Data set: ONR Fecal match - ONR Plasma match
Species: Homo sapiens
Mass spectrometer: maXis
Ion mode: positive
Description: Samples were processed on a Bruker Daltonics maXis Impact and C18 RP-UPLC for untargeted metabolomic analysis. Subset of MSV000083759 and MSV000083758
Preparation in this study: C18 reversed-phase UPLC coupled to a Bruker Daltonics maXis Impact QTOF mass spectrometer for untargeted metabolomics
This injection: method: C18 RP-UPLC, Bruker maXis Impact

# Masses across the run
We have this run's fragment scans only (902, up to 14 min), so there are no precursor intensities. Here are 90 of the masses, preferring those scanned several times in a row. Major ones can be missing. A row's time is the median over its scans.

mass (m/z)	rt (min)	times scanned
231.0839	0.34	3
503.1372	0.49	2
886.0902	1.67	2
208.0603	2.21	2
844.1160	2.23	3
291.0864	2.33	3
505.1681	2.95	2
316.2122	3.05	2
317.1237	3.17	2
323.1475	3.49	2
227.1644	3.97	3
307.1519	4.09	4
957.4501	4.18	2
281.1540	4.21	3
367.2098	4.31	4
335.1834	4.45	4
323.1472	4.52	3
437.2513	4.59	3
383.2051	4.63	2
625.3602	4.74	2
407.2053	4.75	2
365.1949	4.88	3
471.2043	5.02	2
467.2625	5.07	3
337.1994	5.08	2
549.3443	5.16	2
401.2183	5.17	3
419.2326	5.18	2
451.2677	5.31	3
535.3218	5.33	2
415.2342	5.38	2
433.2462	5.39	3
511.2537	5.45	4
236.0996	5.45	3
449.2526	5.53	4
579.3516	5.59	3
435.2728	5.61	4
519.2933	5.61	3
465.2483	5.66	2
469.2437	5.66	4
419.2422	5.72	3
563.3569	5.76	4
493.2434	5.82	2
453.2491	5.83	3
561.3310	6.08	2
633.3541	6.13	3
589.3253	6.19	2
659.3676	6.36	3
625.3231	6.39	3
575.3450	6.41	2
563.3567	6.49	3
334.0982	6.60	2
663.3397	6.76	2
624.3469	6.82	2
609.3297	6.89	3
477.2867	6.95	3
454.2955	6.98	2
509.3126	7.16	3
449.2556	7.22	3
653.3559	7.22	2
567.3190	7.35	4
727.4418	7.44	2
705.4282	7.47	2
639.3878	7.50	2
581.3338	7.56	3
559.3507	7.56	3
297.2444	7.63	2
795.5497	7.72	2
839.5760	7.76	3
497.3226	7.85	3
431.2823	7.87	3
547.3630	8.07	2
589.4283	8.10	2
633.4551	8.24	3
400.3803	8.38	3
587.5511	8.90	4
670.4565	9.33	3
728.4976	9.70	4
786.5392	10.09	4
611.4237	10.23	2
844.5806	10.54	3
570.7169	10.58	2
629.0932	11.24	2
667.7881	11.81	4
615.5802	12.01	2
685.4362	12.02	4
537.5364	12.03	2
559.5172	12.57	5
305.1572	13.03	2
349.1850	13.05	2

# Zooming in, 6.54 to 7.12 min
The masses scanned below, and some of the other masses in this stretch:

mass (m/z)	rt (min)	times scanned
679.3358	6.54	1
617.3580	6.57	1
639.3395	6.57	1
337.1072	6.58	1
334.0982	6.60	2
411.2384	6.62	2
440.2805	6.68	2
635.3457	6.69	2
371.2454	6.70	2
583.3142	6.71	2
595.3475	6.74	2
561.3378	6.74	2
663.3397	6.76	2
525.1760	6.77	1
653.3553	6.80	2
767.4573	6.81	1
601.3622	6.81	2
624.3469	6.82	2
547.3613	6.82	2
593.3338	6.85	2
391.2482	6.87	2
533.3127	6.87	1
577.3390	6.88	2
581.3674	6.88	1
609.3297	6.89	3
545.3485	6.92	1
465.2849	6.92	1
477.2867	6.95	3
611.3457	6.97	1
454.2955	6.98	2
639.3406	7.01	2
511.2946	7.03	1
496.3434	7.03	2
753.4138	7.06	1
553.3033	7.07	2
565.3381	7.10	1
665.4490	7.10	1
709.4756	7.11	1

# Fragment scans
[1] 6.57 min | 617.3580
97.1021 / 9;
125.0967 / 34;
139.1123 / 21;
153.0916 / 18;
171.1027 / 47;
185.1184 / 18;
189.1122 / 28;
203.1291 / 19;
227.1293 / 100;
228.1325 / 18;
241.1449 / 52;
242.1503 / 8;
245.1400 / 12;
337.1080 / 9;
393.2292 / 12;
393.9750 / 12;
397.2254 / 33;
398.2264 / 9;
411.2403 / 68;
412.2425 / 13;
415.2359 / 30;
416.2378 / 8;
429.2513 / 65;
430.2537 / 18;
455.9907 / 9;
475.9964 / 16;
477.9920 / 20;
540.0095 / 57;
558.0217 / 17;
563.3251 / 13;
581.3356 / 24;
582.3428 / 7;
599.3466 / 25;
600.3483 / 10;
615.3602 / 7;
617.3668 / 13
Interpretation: Ion formula probably C31H53O12+.
Peaks: m/z 599.3466 C31H51O11+; m/z 581.3356 C31H49O10+; m/z 563.3251 C31H47O9+; m/z 429.2513 C22H37O8+; m/z 411.2403 C22H35O7+; m/z 393.2292 C22H33O6+; m/z 337.1080 C20H17O5+; m/z 245.1400 C12H21O5+; m/z 241.1449 C13H21O4+; m/z 227.1293 C12H19O4+; m/z 203.1291 C10H19O4+; m/z 189.1122 C9H17O4+; m/z 185.1184 C10H17O3+; m/z 171.1027 C9H15O3+; m/z 153.0916 C9H13O2+; m/z 139.1123 C9H15O+; m/z 125.0967 C8H13O+; m/z 97.1021 C7H13+

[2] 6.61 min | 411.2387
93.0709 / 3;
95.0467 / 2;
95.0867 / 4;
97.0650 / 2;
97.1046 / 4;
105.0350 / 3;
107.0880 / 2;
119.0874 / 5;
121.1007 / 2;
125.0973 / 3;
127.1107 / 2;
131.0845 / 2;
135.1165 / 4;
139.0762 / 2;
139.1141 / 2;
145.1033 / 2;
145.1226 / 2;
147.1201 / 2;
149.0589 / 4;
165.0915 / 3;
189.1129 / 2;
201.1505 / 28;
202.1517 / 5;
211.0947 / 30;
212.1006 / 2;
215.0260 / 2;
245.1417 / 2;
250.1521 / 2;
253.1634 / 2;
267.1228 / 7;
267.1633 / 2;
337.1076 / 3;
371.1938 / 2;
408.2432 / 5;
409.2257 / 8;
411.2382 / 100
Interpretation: The ion is C20H36NaO7+. A better scan would help confirm this.

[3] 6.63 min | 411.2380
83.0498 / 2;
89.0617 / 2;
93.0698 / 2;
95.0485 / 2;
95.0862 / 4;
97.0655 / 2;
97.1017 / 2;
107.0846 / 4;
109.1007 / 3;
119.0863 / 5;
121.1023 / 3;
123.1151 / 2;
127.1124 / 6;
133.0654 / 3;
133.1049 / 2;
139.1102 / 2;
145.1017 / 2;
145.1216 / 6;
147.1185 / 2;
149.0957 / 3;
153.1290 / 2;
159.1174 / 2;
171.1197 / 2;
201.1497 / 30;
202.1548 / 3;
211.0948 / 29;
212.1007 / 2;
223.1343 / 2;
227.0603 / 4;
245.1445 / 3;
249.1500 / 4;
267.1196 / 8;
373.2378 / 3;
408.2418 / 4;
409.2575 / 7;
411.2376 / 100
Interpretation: Ion formula probably C20H36NaO7+.
Peaks: m/z 411.2376 C20H36NaO7+ (precursor); m/z 267.1196 C12H20NaO5+; m/z 223.1343 C13H19O3+; m/z 201.1497 C11H21O3+; m/z 159.1174 C12H15+; m/z 149.0957 C10H13O+; m/z 145.1216 C8H17O2+; m/z 145.1017 C11H13+; m/z 133.0654 C9H9O+; m/z 127.1124 C8H15O+; m/z 121.1023 C9H13+; m/z 119.0863 C9H11+; m/z 109.1007 C8H13+; m/z 107.0846 C8H11+; m/z 97.1017 C7H13+; m/z 97.0655 C6H9O+; m/z 95.0862 C7H11+; m/z 95.0485 C6H7O+; m/z 93.0698 C7H9+; m/z 83.0498 C5H7O+

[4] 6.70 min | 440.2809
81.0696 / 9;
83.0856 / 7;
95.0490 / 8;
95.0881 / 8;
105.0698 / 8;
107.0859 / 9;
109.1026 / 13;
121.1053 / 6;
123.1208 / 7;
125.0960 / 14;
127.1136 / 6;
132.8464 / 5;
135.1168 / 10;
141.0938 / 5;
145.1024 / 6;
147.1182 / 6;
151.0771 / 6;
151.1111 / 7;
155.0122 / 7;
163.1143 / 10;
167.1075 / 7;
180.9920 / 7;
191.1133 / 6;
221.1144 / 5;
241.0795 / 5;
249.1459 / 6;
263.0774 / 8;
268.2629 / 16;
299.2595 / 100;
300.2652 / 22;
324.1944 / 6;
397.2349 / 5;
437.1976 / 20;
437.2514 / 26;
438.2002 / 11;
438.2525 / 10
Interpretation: Ranked ion formulas (unconfirmed): C24H42NO4S+ 0.09. Losses from the precursor: C2H8NO4P to 299.2595. Fragments with one fitting formula: 135.1168 C10H15+, 107.0859 C8H11+, 105.0698 C8H9+, 83.0856 C6H11+, 81.0696 C6H9+.

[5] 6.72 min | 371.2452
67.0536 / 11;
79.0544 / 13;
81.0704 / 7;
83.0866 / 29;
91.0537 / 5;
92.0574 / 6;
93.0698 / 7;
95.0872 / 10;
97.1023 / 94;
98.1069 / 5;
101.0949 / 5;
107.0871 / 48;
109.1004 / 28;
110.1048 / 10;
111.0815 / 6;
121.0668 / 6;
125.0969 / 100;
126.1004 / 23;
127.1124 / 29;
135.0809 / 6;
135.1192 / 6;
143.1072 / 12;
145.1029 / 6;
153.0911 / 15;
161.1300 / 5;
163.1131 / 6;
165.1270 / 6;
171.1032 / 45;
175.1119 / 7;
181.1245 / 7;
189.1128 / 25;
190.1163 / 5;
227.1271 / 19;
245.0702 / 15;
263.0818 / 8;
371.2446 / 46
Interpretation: Fragments with one fitting formula: 143.1072 C8H15O2+, 127.1124 C8H15O+, 125.0969 C8H13O+, 111.0815 C7H11O+, 97.1023 C7H13+, 93.0698 C7H9+, 83.0866 C6H11+, 81.0704 C6H9+, 79.0544 C6H7+.

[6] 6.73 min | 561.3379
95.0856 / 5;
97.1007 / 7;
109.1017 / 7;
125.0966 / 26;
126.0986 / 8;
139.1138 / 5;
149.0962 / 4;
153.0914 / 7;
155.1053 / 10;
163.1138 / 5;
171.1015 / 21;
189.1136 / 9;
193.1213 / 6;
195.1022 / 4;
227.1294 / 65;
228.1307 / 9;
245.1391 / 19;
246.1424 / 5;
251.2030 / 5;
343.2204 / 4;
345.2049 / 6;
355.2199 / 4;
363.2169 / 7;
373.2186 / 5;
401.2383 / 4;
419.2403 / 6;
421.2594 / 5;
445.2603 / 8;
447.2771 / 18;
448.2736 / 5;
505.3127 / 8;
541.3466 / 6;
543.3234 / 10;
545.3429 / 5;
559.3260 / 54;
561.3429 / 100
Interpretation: Ion formula probably C30H50NaO8+. The call may need more than this one scan.

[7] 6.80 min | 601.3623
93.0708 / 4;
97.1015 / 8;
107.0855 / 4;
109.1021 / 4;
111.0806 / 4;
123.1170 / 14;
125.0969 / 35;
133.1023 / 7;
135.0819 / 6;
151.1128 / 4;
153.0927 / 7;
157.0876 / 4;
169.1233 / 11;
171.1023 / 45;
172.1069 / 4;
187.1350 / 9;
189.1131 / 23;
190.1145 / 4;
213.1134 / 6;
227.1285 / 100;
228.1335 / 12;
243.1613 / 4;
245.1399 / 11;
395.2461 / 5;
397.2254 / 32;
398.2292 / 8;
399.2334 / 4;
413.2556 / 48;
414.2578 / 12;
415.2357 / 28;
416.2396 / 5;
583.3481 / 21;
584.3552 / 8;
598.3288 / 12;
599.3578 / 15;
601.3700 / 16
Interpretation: Ranked ion formulas (unconfirmed): C37H49N2O5+ 0.17. Losses from the precursor: H2O to 583.3481. Fragments with one fitting formula: 169.1233 C10H17O2+, 125.0969 C8H13O+, 123.1170 C9H15+, 97.1015 C7H13+.

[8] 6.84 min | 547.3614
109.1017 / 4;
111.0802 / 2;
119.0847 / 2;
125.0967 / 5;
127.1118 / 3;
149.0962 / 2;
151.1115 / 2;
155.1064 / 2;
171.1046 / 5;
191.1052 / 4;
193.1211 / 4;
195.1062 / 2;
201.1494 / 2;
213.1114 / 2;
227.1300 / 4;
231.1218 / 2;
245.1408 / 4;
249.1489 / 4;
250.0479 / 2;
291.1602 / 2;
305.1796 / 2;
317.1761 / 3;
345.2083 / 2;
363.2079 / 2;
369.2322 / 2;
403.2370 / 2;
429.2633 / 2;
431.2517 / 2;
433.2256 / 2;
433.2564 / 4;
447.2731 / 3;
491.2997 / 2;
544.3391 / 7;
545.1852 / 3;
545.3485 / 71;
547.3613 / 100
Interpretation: Fragments with one fitting formula: 125.0967 C8H13O+, 109.1017 C8H13+.

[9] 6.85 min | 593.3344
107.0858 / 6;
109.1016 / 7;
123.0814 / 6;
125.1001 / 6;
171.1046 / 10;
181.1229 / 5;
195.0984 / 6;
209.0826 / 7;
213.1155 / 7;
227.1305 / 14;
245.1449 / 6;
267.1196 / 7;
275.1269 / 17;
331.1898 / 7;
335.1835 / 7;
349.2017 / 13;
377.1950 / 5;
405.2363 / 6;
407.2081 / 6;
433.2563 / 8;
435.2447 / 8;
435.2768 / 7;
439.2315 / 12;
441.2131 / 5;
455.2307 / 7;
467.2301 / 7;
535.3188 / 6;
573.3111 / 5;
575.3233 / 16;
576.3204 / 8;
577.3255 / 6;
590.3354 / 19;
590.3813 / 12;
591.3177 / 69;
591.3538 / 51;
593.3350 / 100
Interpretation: Losses from the precursor: H2O to 575.3233. Fragments with one fitting formula: 123.0814 C8H11O+, 109.1016 C8H13+, 107.0858 C8H11+.

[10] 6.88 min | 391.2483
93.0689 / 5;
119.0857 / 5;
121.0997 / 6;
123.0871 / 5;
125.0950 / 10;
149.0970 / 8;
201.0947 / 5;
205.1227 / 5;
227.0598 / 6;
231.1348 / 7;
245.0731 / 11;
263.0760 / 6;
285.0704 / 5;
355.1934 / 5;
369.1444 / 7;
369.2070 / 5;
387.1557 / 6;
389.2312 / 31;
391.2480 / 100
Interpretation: Fragments with one fitting formula: 149.0970 C10H13O+, 119.0857 C9H11+.

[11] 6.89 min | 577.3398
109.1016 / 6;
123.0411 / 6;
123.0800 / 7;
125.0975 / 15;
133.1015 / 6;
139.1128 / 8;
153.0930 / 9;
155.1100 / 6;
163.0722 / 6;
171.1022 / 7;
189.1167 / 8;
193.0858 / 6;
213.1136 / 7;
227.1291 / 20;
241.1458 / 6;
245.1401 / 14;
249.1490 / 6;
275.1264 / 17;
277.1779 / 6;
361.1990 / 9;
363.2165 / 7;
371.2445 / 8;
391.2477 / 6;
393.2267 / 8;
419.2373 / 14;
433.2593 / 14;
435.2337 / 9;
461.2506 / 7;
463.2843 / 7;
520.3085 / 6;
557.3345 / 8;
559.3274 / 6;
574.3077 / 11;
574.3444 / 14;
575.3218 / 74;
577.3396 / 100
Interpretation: Losses from the precursor: HF to 557.3345. Fragments with one fitting formula: 139.1128 C9H15O+, 133.1015 C10H13+, 109.1016 C8H13+.

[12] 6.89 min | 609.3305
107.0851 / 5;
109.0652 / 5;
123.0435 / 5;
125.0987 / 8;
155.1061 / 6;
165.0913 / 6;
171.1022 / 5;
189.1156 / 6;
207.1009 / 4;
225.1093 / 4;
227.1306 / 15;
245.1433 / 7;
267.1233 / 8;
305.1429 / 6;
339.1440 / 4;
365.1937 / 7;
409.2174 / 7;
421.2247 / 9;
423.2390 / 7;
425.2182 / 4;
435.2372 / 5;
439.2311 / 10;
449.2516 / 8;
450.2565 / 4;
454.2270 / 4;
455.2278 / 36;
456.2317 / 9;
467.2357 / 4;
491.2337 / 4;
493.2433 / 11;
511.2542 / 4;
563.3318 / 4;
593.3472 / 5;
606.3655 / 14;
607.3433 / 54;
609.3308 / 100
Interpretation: Fragments with one fitting formula: 107.0851 C8H11+.

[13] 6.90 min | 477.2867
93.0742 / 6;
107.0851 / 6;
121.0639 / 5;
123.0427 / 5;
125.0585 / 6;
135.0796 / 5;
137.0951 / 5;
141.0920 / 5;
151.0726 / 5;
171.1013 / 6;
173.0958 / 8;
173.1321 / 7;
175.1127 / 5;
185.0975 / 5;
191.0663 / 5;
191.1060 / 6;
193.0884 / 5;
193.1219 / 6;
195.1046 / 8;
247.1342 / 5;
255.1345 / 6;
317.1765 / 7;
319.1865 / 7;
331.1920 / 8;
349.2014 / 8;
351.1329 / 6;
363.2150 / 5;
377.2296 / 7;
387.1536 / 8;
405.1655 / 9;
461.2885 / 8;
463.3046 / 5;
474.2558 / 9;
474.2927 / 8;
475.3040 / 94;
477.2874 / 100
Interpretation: Fragments with one fitting formula: 173.1321 C13H17+, 141.0920 C8H13O2+, 107.0851 C8H11+.

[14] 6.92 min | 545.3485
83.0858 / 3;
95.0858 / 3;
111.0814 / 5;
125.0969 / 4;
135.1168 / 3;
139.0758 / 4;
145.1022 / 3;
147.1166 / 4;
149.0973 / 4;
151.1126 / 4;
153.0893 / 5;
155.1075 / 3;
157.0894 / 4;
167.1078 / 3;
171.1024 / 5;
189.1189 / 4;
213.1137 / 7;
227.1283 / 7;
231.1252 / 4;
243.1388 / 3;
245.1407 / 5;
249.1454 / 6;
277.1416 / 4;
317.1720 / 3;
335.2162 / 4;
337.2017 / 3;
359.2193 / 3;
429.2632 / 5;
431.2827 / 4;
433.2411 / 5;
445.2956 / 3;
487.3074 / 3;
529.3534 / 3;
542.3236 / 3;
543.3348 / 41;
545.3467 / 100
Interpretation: Fragments with one fitting formula: 167.1078 C10H15O2+, 155.1075 C9H15O2+, 151.1126 C10H15O+, 147.1166 C11H15+, 145.1022 C11H13+, 135.1168 C10H15+, 125.0969 C8H13O+, 111.0814 C7H11O+, 95.0858 C7H11+, 83.0858 C6H11+.

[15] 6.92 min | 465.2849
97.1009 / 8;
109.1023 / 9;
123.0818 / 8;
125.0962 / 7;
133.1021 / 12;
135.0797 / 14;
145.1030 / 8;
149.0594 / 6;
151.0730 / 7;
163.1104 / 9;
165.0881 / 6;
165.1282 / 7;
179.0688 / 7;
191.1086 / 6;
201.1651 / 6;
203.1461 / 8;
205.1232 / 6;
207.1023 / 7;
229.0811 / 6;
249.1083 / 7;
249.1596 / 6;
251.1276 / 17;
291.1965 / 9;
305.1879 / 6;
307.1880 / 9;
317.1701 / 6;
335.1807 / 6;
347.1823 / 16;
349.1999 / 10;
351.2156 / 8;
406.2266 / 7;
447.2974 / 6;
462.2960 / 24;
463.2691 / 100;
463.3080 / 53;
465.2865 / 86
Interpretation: Fragments with one fitting formula: 165.1282 C11H17O+, 133.1021 C10H13+, 109.1023 C8H13+, 97.1009 C7H13+.

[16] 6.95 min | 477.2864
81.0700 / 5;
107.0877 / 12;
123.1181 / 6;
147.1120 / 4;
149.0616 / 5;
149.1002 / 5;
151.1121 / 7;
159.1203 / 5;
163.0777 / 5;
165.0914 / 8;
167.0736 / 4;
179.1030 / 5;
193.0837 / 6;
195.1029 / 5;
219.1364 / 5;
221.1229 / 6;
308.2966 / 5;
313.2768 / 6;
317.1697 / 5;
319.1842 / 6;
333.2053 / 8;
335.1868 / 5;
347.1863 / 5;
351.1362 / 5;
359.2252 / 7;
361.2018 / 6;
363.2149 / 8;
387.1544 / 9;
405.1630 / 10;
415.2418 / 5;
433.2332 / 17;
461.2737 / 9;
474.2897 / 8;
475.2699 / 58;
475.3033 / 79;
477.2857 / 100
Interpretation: Fragments with one fitting formula: 147.1120 C6H15N2O2+, 81.0700 C6H9+.

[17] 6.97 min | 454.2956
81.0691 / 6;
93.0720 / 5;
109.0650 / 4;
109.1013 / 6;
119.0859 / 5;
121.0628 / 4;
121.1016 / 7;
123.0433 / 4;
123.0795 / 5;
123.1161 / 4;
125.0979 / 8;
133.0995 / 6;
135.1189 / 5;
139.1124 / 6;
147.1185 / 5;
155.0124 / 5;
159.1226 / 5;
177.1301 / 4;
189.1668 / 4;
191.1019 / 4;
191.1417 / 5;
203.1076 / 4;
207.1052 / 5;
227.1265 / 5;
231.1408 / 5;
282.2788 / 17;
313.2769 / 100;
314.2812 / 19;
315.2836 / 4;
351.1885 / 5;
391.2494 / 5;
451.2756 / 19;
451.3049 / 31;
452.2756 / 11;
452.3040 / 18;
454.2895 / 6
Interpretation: Losses from the precursor: C2H8NO4P to 313.2769. Fragments with one fitting formula: 139.1124 C9H15O+, 121.1016 C9H13+, 109.1013 C8H13+.

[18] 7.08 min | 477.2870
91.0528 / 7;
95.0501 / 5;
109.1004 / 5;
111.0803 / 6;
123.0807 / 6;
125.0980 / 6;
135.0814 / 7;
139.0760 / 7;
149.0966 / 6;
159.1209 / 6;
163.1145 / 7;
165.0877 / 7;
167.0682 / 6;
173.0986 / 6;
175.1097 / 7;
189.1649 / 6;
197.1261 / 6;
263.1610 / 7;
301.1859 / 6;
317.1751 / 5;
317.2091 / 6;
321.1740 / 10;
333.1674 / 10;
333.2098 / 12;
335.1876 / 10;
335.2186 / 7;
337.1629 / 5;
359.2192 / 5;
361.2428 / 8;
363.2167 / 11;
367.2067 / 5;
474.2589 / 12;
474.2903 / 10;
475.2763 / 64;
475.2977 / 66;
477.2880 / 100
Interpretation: Fragments with one fitting formula: 149.0966 C10H13O+, 135.0814 C9H11O+, 95.0501 C6H7O+.

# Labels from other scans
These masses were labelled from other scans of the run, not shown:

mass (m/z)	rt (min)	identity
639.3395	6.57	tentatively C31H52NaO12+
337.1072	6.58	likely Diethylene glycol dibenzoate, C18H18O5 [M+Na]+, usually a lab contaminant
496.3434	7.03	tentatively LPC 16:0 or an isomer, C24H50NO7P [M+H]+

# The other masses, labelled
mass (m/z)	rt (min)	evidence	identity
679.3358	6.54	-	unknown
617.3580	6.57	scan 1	tentatively C31H53O12+
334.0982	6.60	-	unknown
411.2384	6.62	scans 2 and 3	probably C20H36NaO7+
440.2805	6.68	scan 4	unknown
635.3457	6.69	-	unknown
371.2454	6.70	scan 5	unknown
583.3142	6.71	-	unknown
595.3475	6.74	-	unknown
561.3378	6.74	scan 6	tentatively C30H50NaO8+
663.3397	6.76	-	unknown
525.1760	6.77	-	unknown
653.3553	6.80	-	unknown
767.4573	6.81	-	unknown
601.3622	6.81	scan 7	unknown
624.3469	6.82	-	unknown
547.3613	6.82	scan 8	unknown
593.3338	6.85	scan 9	unknown
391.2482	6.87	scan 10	unknown
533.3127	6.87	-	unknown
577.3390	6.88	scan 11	unknown
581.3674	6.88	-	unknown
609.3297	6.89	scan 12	unknown
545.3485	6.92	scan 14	unknown
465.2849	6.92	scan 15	unknown
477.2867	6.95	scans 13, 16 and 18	unknown
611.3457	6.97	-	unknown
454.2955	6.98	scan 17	unknown
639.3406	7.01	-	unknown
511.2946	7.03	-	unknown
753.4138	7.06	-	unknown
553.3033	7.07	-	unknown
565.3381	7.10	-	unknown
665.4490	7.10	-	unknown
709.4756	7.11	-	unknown